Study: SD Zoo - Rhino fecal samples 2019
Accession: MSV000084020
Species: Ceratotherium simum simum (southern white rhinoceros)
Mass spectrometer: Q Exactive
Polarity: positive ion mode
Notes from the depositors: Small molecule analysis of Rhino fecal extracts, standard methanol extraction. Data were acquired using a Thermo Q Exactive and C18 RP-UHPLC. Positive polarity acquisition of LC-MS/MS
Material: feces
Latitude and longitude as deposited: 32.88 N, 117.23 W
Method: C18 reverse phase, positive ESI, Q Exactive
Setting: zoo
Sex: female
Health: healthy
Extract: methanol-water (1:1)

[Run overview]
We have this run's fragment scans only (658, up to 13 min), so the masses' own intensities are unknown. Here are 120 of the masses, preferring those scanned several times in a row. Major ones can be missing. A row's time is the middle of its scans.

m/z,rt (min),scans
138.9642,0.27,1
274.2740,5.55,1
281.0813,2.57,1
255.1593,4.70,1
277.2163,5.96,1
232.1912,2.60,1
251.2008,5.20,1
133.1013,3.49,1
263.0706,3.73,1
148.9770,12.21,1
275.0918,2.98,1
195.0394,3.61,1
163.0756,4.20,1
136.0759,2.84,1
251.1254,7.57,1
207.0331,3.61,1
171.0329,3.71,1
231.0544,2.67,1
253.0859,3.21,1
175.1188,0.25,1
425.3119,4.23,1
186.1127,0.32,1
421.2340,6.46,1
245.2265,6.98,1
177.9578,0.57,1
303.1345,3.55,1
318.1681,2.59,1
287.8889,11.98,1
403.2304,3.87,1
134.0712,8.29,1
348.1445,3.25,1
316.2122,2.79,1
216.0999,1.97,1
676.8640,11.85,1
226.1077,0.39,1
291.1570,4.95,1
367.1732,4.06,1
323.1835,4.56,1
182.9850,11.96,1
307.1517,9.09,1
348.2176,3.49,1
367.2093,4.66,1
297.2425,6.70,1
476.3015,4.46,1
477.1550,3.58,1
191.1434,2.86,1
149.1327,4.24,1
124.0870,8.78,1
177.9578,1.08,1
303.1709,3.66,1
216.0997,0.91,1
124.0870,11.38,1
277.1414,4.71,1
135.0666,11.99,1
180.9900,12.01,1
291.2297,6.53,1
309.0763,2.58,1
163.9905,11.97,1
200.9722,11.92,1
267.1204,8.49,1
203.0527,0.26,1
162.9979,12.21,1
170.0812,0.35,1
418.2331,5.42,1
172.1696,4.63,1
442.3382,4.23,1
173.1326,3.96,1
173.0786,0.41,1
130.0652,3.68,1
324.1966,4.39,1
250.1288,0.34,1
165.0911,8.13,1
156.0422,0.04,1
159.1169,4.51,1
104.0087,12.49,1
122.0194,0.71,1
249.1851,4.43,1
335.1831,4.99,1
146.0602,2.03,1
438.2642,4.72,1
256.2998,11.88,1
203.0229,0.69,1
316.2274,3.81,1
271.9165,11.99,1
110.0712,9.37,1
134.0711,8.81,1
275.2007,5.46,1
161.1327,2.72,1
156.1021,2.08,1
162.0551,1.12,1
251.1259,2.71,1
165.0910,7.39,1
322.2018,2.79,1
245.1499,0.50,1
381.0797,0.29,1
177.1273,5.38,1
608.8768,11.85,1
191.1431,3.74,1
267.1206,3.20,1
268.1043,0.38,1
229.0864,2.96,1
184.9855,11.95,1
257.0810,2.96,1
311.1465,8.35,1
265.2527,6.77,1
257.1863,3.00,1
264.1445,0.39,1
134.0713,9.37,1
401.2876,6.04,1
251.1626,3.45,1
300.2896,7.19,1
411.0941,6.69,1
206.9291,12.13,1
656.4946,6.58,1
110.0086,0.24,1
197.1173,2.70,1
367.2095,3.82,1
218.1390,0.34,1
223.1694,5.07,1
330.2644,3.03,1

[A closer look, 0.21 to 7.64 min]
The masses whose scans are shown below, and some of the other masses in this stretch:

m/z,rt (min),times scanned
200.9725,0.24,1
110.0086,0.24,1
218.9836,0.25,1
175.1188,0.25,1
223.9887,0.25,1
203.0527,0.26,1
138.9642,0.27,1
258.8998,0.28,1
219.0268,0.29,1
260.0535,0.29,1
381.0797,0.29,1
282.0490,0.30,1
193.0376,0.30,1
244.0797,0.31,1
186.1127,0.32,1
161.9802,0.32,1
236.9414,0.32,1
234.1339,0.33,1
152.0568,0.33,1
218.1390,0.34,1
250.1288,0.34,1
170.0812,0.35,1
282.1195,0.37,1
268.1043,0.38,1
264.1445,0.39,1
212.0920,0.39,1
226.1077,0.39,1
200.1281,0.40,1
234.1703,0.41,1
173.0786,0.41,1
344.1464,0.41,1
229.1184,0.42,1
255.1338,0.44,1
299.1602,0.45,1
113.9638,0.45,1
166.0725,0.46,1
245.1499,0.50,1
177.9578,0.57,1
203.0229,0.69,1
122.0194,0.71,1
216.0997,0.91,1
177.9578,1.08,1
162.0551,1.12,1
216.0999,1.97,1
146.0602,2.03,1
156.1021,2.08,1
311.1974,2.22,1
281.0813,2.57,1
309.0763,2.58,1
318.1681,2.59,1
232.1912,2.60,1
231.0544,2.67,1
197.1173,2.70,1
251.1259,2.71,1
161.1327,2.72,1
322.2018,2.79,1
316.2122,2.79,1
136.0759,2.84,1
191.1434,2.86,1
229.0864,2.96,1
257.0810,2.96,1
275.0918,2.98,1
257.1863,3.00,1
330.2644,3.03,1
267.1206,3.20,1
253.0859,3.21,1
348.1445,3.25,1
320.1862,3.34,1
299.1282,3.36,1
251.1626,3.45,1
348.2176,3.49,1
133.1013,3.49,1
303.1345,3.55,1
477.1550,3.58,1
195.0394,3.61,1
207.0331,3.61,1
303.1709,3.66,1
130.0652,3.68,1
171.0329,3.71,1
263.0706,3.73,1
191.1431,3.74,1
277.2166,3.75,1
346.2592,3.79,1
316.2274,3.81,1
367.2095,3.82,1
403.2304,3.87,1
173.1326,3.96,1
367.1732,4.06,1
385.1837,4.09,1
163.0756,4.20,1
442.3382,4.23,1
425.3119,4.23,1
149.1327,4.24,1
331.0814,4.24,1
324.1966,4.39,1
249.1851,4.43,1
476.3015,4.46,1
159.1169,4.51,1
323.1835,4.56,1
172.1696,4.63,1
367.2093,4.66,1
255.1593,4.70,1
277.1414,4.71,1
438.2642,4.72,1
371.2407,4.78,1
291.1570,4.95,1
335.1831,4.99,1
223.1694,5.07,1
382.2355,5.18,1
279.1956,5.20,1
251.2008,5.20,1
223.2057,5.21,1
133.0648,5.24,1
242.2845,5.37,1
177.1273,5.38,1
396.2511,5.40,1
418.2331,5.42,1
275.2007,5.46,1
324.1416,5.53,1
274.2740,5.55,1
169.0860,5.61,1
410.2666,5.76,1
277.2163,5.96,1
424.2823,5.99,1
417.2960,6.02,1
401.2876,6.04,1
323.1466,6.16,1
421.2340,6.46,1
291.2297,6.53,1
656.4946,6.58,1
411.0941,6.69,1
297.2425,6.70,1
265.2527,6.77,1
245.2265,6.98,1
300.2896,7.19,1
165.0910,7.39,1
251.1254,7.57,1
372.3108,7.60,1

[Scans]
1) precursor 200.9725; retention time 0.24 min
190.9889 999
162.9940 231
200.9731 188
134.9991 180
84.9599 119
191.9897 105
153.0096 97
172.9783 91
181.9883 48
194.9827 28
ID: Likely magnesium adduct ion: MgC8H3NO2S+.

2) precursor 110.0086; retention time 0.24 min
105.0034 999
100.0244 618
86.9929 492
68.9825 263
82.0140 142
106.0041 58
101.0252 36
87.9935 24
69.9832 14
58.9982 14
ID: Likely magnesium adduct ion: MgC3H4NO2+.

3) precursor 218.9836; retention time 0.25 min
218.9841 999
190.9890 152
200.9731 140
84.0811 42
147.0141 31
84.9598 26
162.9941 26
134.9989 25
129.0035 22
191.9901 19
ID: Precursor loses H2O to 200.9731, CO to 190.9890. Ion formula probably C7H4N2NaO3S+. This spectrum alone may not be enough to confirm it.

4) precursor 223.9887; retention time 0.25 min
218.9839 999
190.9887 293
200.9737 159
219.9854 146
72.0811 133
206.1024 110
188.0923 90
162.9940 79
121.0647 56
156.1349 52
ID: Reads as metal adduct ion.

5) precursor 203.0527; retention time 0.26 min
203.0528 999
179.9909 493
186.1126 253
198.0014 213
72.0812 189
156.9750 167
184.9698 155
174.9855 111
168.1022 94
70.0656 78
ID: No confident formula. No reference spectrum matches.

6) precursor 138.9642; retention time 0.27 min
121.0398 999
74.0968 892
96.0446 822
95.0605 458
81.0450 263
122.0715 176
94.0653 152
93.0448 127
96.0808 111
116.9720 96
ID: No confident formula. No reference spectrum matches.

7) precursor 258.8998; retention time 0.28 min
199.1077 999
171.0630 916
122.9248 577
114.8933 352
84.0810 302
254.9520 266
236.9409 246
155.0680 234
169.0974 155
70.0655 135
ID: No confident formula. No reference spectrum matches.

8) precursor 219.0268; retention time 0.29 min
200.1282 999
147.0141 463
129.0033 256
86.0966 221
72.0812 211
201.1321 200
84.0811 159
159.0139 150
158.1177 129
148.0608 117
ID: No confident formula. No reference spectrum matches.

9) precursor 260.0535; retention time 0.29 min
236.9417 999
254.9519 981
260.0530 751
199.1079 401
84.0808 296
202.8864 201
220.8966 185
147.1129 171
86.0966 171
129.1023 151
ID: No confident formula. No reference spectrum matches.

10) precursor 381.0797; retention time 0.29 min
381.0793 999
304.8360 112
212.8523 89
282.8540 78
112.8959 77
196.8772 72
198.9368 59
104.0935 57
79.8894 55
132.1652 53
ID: Reads as inorganic or metal-containing ion. This scan alone may not settle the call.

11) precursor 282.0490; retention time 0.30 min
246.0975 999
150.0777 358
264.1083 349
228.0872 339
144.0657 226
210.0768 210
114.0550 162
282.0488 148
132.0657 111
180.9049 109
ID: Small ions: 150.0777 C6H8N5+, 144.0657 C6H10NO3+, 132.0657 C5H10NO3+, 114.0550 C5H8NO2+. No confident formula. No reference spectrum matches.

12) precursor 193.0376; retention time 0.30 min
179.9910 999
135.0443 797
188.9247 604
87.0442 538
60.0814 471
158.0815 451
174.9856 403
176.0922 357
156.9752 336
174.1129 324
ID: Ion formula C7H10KN2O2+; adduct and structure open. Another ion of the same compound would help confirm this.

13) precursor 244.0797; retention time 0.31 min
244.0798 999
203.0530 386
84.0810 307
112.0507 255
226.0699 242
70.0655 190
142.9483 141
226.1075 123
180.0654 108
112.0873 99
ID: Precursor loses H2O to 226.0699. Ion formula probably C8H15NNaO6+. This scan alone may not settle the call.

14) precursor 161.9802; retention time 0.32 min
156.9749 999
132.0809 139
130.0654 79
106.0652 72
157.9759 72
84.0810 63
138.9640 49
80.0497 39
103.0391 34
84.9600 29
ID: No confident formula. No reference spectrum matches.

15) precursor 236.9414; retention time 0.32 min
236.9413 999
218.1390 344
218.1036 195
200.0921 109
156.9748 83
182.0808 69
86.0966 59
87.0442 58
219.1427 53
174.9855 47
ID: Reads as inorganic or metal-containing ion. This scan alone may not settle the call.

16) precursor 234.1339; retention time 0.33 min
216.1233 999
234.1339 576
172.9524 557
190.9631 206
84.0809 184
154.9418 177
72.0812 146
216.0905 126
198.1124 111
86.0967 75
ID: Precursor loses H2O to 216.1233, 2 H2O to 198.1124, C6H10O5 to 72.0812. Ion C10H20NO5+, likely [M+H]+ of C10H19NO5; structure open.

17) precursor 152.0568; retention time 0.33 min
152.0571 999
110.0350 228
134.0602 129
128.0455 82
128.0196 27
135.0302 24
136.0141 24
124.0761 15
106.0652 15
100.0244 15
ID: Precursor loses NH3 to 135.0302. Ion formula C5H6N5O+; adduct and structure open.

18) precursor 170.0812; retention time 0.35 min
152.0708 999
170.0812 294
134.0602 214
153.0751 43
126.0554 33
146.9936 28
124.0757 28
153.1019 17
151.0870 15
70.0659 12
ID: Precursor loses H2O to 152.0708, 2 H2O to 134.0602. Likely pyridoxine, Cc1ncc(CO)c(CO)c1O (C8H11NO3, [M+H]+).
Possible structures for C8H11NO3 [M+H]+ (probability):
0.80 pyridoxine, Cc1ncc(CO)c(CO)c1O
0.20 none of these

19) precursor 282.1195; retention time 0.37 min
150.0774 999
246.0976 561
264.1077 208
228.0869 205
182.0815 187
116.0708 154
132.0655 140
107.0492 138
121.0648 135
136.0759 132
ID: Precursor loses 2 H2O to 246.0976, 3 H2O to 228.0869, C5H8O4 to 150.0774. Ion formula probably C11H16N5O4+.

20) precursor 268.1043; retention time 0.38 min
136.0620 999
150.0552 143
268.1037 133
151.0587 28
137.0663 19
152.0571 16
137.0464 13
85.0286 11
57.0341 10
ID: Precursor loses C5H8O4 to 136.0620. Likely Adenosine, Nc1ncnc2c1ncn2C1OC(CO)C(O)C1O (C10H13N5O4, [M+H]+).
Possible structures for C10H13N5O4 [M+H]+ (probability):
0.76 Adenosine, Nc1ncnc2c1ncn2C1OC(CO)C(O)C1O
0.24 none of these

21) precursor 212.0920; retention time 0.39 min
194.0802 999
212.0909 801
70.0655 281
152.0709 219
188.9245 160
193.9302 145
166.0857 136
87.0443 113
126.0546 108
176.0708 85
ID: Precursor loses CH2O2 to 166.0857, C2H4O2 to 152.0709. Ion C10H14NO4+, likely [M+H]+ of C10H13NO4; structure open.

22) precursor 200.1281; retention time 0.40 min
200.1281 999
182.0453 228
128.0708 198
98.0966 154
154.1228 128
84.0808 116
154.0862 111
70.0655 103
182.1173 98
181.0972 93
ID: Precursor loses H2O to 182.1173, CH2O2 to 154.1228, C2H6O to 154.0862. Ion formula C10H18NO3+; adduct and structure open.

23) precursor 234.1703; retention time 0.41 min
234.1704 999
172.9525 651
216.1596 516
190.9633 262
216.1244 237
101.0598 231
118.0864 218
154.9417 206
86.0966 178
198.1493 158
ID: Precursor loses H2O to 216.1596, 2 H2O to 198.1493. Ion C11H24NO4+, likely [M+H]+ of C11H23NO4; structure open.

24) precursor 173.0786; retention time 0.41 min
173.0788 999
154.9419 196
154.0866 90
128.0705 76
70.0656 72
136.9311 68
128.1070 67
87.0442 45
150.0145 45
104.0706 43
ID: Reads as inorganic or metal-containing ion. This scan alone may not settle the call.

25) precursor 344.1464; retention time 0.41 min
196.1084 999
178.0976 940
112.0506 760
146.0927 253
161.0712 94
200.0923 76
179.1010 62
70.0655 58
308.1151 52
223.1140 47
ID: Small ions: 146.0927 C5H12N3O2+, 112.0506 C4H6N3O+, 70.0655 C4H8N+. Candidate ion formulas, none certain: C15H26N3O2S2+ 0.47. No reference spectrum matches.

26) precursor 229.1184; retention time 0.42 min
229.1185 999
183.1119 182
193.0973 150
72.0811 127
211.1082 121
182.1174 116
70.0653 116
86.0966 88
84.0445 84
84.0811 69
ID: Appears at about the same time as scan 21, and the two masses fit one molecule, C10H13NO4, as [M+H]+ there and [M+NH4]+ here. So this ion is probably C10H17N2O4+.

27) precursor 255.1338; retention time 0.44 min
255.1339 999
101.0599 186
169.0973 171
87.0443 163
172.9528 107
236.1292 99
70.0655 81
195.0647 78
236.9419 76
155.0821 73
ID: Ion formula C12H19N2O4+; adduct and structure open. This scan alone may not settle the call.

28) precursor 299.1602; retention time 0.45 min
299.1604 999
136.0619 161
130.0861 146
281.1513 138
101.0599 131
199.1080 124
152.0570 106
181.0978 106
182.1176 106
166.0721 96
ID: Ion formula probably C14H23N2O5+.

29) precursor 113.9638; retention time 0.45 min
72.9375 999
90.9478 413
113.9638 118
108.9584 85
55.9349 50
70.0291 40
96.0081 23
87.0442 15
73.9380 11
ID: Likely iron adduct ion: FeC2H4NO+.

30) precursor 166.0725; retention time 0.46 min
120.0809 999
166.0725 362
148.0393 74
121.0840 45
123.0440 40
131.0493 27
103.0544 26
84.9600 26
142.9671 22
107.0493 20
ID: Ion formula probably C6H8N5O+. Some main peaks are unassigned, so the spectrum may be mixed.

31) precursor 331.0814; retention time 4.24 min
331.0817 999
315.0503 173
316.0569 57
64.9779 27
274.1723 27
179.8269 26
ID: Ion formula C17H15O7+; adduct and structure open.

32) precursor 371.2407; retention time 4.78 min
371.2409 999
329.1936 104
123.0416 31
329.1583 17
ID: Ion formula C18H36NaO6+; adduct and structure open.

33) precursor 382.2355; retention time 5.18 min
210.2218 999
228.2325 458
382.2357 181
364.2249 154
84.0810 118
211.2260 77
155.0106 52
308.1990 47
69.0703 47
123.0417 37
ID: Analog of LPE O-16:1; mass difference -56.0626, -C4H8. Ion C17H37NO6P+, neutral C17H36NO6P. Reads as C4H8 fewer (shorter chain). The scaffold is a hypothesis.

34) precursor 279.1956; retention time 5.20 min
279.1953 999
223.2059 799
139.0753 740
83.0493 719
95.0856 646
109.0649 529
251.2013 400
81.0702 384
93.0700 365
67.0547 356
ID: Ion formula C17H27O3+; adduct and structure open.

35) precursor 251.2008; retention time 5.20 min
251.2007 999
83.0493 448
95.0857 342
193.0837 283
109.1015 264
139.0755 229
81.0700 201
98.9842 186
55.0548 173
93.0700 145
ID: Ion formula C16H27O2+; adduct and structure open.

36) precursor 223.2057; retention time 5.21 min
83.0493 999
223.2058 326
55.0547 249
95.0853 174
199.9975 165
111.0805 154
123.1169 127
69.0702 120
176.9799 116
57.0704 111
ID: Ion formula C15H27O+; adduct and structure open.

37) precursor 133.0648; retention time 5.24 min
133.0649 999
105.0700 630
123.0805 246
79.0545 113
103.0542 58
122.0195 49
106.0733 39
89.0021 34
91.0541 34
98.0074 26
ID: Ion formula C9H9O+; adduct and structure open. Likely class: Benzene and substituted derivatives.

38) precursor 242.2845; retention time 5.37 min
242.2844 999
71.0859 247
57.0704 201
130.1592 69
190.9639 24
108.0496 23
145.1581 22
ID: Ion formula C16H36N+; adduct and structure open.

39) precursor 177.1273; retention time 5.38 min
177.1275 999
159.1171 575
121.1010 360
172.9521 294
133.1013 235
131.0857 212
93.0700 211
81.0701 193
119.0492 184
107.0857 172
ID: Ion formula C12H17O+; adduct and structure open.

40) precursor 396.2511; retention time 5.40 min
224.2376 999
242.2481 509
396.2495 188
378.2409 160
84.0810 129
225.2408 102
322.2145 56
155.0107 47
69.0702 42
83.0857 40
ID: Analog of LPE O-16:1; mass difference -42.0470, -C3H6. That gives C18H38NO6P ([M+H]+). Reads as C3H6 fewer (shorter chain). The formula is firmer than the structure.

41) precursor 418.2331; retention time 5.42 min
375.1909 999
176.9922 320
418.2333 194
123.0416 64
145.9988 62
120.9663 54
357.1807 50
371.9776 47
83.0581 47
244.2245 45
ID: Elutes with scan 40, and together they fit one molecule, C18H38NO6P, as [M+H]+ there and [M+Na]+ here. Likely the lipid LPE O-13:1 (C18H38NO6P, [M+Na]+).

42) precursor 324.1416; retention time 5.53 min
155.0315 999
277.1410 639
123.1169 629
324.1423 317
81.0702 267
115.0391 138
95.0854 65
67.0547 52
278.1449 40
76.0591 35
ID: Ion C14H23NNaO6+, likely [M+Na]+ of C14H23NO6; structure open. Likely class: Fatty Acyls.

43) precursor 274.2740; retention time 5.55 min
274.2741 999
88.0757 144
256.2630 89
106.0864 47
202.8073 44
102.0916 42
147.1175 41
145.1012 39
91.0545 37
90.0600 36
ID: Ion formula C16H36NO2+; adduct and structure open.

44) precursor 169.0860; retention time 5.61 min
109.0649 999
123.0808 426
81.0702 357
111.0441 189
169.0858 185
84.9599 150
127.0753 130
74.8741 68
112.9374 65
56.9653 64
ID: Ion C9H13O3+, likely [M+H]+ of C9H12O3; structure open.
Possible structures for C9H12O3 [M+H]+ (probability):
0.18 3-methyl-2-(3-oxobutyl)-2H-furan-5-one, CC(=O)CCC1OC(=O)C=C1C
0.14 3,5-dimethyl-5-(2-oxopropyl)furan-2-one, CC(=O)CC1(C)C=C(C)C(=O)O1
0.07 CC(=O)CCC1=C(C)COC1=O (in silico)
0.03 CC(=O)CC1OC(=O)C(C)=C1C (in silico)
0.58 none of these

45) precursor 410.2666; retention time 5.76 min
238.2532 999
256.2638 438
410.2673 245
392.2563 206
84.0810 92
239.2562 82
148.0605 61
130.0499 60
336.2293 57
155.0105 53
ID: [M+H]+ of LPE O-14:1, C19H40NO6P.

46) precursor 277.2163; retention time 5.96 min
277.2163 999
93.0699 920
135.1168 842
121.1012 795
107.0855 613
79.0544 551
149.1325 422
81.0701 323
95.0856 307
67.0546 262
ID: Ion formula C18H29O2+; adduct and structure open.

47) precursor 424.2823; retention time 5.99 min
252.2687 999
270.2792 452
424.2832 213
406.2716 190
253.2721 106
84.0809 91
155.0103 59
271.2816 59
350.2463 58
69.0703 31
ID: Level 3: related to LPE O-16:1, with -CH2 (-14.0157 Da). Ion C20H43NO6P+, neutral C20H42NO6P. Most simply one CH2 fewer (demethylated form or lower homolog), position undetermined. The scaffold is a hypothesis.

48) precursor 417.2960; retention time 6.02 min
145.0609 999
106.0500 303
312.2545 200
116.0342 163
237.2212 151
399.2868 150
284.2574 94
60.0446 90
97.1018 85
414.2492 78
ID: Ion C21H41N2O6+, likely [M+H]+ of C21H40N2O6; structure open.
Possible structures for C21H40N2O6 [M+H]+ (probability):
0.14 CCCCCCCCCCCCCC(O)CC(=O)NCC(=O)NC(CO)C(=O)O (in silico)
0.06 CC(C)CCCCCCCCCCC(O)CC(=O)NCC(=O)NC(CO)C(=O)O (in silico)
0.80 none of these

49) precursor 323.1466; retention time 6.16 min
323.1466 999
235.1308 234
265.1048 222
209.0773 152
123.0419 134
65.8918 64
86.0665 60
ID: Ion C15H24NaO6+, likely [M+Na]+ of C15H24O6; structure open.
Possible structures for C15H24O6 [M+Na]+ (probability):
0.06 C=CCOC1C(C2COC(C)(C)O2)OC2OC(C)(C)OC21
0.06 C=CCC1(O)C(C2COC(C)(C)O2)OC2OC(C)(C)OC21
0.03 C=CC1(O)C2OC(C)(C)OC2OC1(C)C1COC(C)(C)O1
0.85 none of these

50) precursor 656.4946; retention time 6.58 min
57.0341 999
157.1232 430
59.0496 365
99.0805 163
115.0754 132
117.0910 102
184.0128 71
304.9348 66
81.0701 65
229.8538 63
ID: Ion C33H70NO11+, likely [M+NH4]+ of C33H66O11; structure open. Likely class: Organooxygen compounds.
Possible structures for C33H66O11 [M+NH4]+ (probability):
0.10 C=CCOCC(C)OCC(C)OCC(C)OCC(C)OCC(C)OCC(C)OCC(C)OCC(C)OCC(C)OCC(C)O (in silico)
0.08 C=CCOC(C)COC(C)COC(C)COC(C)COC(C)COC(C)COC(C)COC(C)COC(C)COC(C)CO (in silico)
0.03 CCC(C)(C)C(=O)OCC(C)OCC(C)OCC(C)OCC(C)OCC(C)OCC(C)OCC(C)OCC(C)OCC(C)O
0.03 C=CCOCCCOCCCOCCCOCCCOCCCOCCCOCCCOCCCOCCCOCC(C)O
0.76 none of these

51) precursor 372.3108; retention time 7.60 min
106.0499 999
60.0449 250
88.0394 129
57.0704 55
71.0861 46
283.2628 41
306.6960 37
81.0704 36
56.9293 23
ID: Ion formula C21H42NO4+; adduct and structure open.

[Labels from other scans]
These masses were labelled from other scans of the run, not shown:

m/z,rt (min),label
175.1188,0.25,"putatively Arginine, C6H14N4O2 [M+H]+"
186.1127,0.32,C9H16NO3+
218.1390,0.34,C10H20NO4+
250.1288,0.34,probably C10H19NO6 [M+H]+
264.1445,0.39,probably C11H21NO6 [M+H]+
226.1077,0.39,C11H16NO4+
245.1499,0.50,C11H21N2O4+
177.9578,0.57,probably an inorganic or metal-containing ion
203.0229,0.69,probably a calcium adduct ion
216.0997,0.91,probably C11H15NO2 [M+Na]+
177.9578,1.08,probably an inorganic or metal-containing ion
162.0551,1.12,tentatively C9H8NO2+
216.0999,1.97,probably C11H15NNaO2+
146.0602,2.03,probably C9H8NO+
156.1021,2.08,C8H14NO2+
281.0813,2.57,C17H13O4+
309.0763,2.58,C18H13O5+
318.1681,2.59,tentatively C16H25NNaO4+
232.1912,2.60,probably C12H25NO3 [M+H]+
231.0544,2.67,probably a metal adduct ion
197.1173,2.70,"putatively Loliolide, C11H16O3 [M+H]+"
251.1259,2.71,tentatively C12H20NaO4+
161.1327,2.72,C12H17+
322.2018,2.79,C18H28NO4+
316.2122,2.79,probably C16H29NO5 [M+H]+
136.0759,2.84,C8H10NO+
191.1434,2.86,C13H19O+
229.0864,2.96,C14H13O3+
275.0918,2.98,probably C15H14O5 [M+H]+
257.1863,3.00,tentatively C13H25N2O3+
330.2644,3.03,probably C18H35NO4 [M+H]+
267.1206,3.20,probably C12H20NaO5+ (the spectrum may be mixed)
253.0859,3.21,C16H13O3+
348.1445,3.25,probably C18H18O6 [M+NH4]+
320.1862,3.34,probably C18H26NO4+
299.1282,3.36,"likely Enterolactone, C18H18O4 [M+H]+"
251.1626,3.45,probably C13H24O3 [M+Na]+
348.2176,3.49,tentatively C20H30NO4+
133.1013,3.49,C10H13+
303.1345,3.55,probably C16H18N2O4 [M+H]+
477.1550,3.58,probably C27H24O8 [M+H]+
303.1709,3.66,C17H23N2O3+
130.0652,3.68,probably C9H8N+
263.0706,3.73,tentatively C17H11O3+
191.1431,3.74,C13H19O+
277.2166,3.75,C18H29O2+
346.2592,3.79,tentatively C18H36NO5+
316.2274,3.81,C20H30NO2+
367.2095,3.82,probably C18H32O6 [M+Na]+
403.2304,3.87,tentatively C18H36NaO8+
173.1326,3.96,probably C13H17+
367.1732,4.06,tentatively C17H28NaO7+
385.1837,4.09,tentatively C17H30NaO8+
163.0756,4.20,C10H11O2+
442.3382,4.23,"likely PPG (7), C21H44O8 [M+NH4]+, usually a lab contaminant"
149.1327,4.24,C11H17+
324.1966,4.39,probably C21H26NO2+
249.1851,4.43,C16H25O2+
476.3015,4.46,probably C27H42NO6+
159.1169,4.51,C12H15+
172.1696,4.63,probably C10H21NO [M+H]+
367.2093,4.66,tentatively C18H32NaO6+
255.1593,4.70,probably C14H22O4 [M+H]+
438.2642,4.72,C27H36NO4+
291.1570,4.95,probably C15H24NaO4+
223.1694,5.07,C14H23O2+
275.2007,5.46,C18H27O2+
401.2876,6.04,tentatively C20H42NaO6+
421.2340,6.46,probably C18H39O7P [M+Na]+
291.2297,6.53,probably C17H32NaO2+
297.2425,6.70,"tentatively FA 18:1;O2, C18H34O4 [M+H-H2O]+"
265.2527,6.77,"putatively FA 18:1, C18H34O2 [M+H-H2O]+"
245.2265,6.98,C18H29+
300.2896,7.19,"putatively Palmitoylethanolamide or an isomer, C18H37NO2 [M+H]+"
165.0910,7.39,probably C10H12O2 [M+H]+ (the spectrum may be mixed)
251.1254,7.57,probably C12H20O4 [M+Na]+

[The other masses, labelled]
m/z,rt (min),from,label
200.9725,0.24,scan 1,probably a magnesium adduct ion
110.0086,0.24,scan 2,probably a magnesium adduct ion
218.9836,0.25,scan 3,tentatively C7H4N2NaO3S+
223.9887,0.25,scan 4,probably a metal adduct ion
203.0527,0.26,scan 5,no label
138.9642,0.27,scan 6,no label
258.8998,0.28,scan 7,no label
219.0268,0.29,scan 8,no label
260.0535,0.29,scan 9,no label
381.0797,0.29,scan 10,probably an inorganic or metal-containing ion
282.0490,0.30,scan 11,no label
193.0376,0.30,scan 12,probably C7H10KN2O2+
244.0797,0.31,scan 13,tentatively C8H15NNaO6+
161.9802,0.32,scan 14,no label
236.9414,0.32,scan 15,probably an inorganic or metal-containing ion
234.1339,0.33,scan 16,probably C10H19NO5 [M+H]+
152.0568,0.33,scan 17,probably C5H6N5O+
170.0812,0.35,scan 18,"likely pyridoxine, C8H11NO3 [M+H]+"
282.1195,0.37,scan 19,tentatively C11H16N5O4+
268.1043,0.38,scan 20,"likely Adenosine, C10H13N5O4 [M+H]+"
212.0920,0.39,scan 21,probably C10H13NO4 [M+H]+
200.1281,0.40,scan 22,C10H18NO3+
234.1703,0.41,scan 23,probably C11H23NO4 [M+H]+
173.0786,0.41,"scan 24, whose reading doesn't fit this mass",no label
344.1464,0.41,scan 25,no label
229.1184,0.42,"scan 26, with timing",probably [M+NH4]+ of the molecule that gives 212.0920 (C10H13NO4)
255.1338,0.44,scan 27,probably C12H19N2O4+
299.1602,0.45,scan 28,tentatively C14H23N2O5+
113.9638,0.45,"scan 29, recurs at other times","probably an iron adduct ion (perhaps background, or a peak's tail)"
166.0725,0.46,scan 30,tentatively C6H8N5O+ (the spectrum may be mixed)
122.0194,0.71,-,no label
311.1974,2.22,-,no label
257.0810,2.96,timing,probably [M+H-H2O]+ of the molecule that gives 275.0918 (C15H14O5)
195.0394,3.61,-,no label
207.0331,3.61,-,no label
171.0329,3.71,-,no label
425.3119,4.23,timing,"probably [M+H]+ of the molecule that gives 442.3382 (likely PPG (7)), usually a lab contaminant"
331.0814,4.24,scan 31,C17H15O7+
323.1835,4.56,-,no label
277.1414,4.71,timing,probably [M+Na]+ of the molecule that gives 255.1593 (C14H22O4)
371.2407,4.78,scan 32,C18H36NaO6+
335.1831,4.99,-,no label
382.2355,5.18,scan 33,C17H37NO6P+
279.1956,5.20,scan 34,C17H27O3+
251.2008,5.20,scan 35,C16H27O2+
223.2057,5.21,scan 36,C15H27O+
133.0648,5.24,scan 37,C9H9O+
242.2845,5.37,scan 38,C16H36N+
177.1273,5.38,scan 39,C12H17O+
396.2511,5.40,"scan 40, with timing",probably [M+H]+ of the molecule that gives 418.2331 (likely LPE O-13:1)
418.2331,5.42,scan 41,"likely LPE O-13:1, C18H38NO6P [M+Na]+"
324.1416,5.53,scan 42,probably C14H23NO6 [M+Na]+
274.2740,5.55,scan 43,C16H36NO2+
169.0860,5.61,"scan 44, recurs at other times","probably C9H12O3 [M+H]+ (perhaps background, or a peak's tail)"
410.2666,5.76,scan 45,"LPE O-14:1, C19H40NO6P [M+H]+"
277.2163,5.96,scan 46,C18H29O2+
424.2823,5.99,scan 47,C20H43NO6P+
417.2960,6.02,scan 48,probably C21H40N2O6 [M+H]+
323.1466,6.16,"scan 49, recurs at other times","probably C15H24O6 [M+Na]+ (perhaps background, or a peak's tail)"
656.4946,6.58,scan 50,probably C33H66O11 [M+NH4]+
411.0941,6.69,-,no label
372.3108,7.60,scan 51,C21H42NO4+

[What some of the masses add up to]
- At 0.39 min, 2 masses probably come from one molecule, C10H13NO4: 212.0920 [M+H]+ and 229.1184 [M+NH4]+.
- At 2.98 min, 2 masses probably come from one molecule, C15H14O5: 275.0918 [M+H]+ and 257.0810 [M+H-H2O]+.
- At 4.23 min, 2 masses probably come from one molecule, likely PPG (7) (C21H44O8), usually a lab contaminant: 442.3382 [M+NH4]+ and 425.3119 [M+H]+.
- At 4.70 min, 2 masses probably come from one molecule, C14H22O4: 255.1593 [M+H]+ and 277.1414 [M+Na]+.
- At 5.42 min, 2 masses probably come from one molecule, likely LPE O-13:1 (C18H38NO6P): 418.2331 [M+Na]+ and 396.2511 [M+H]+.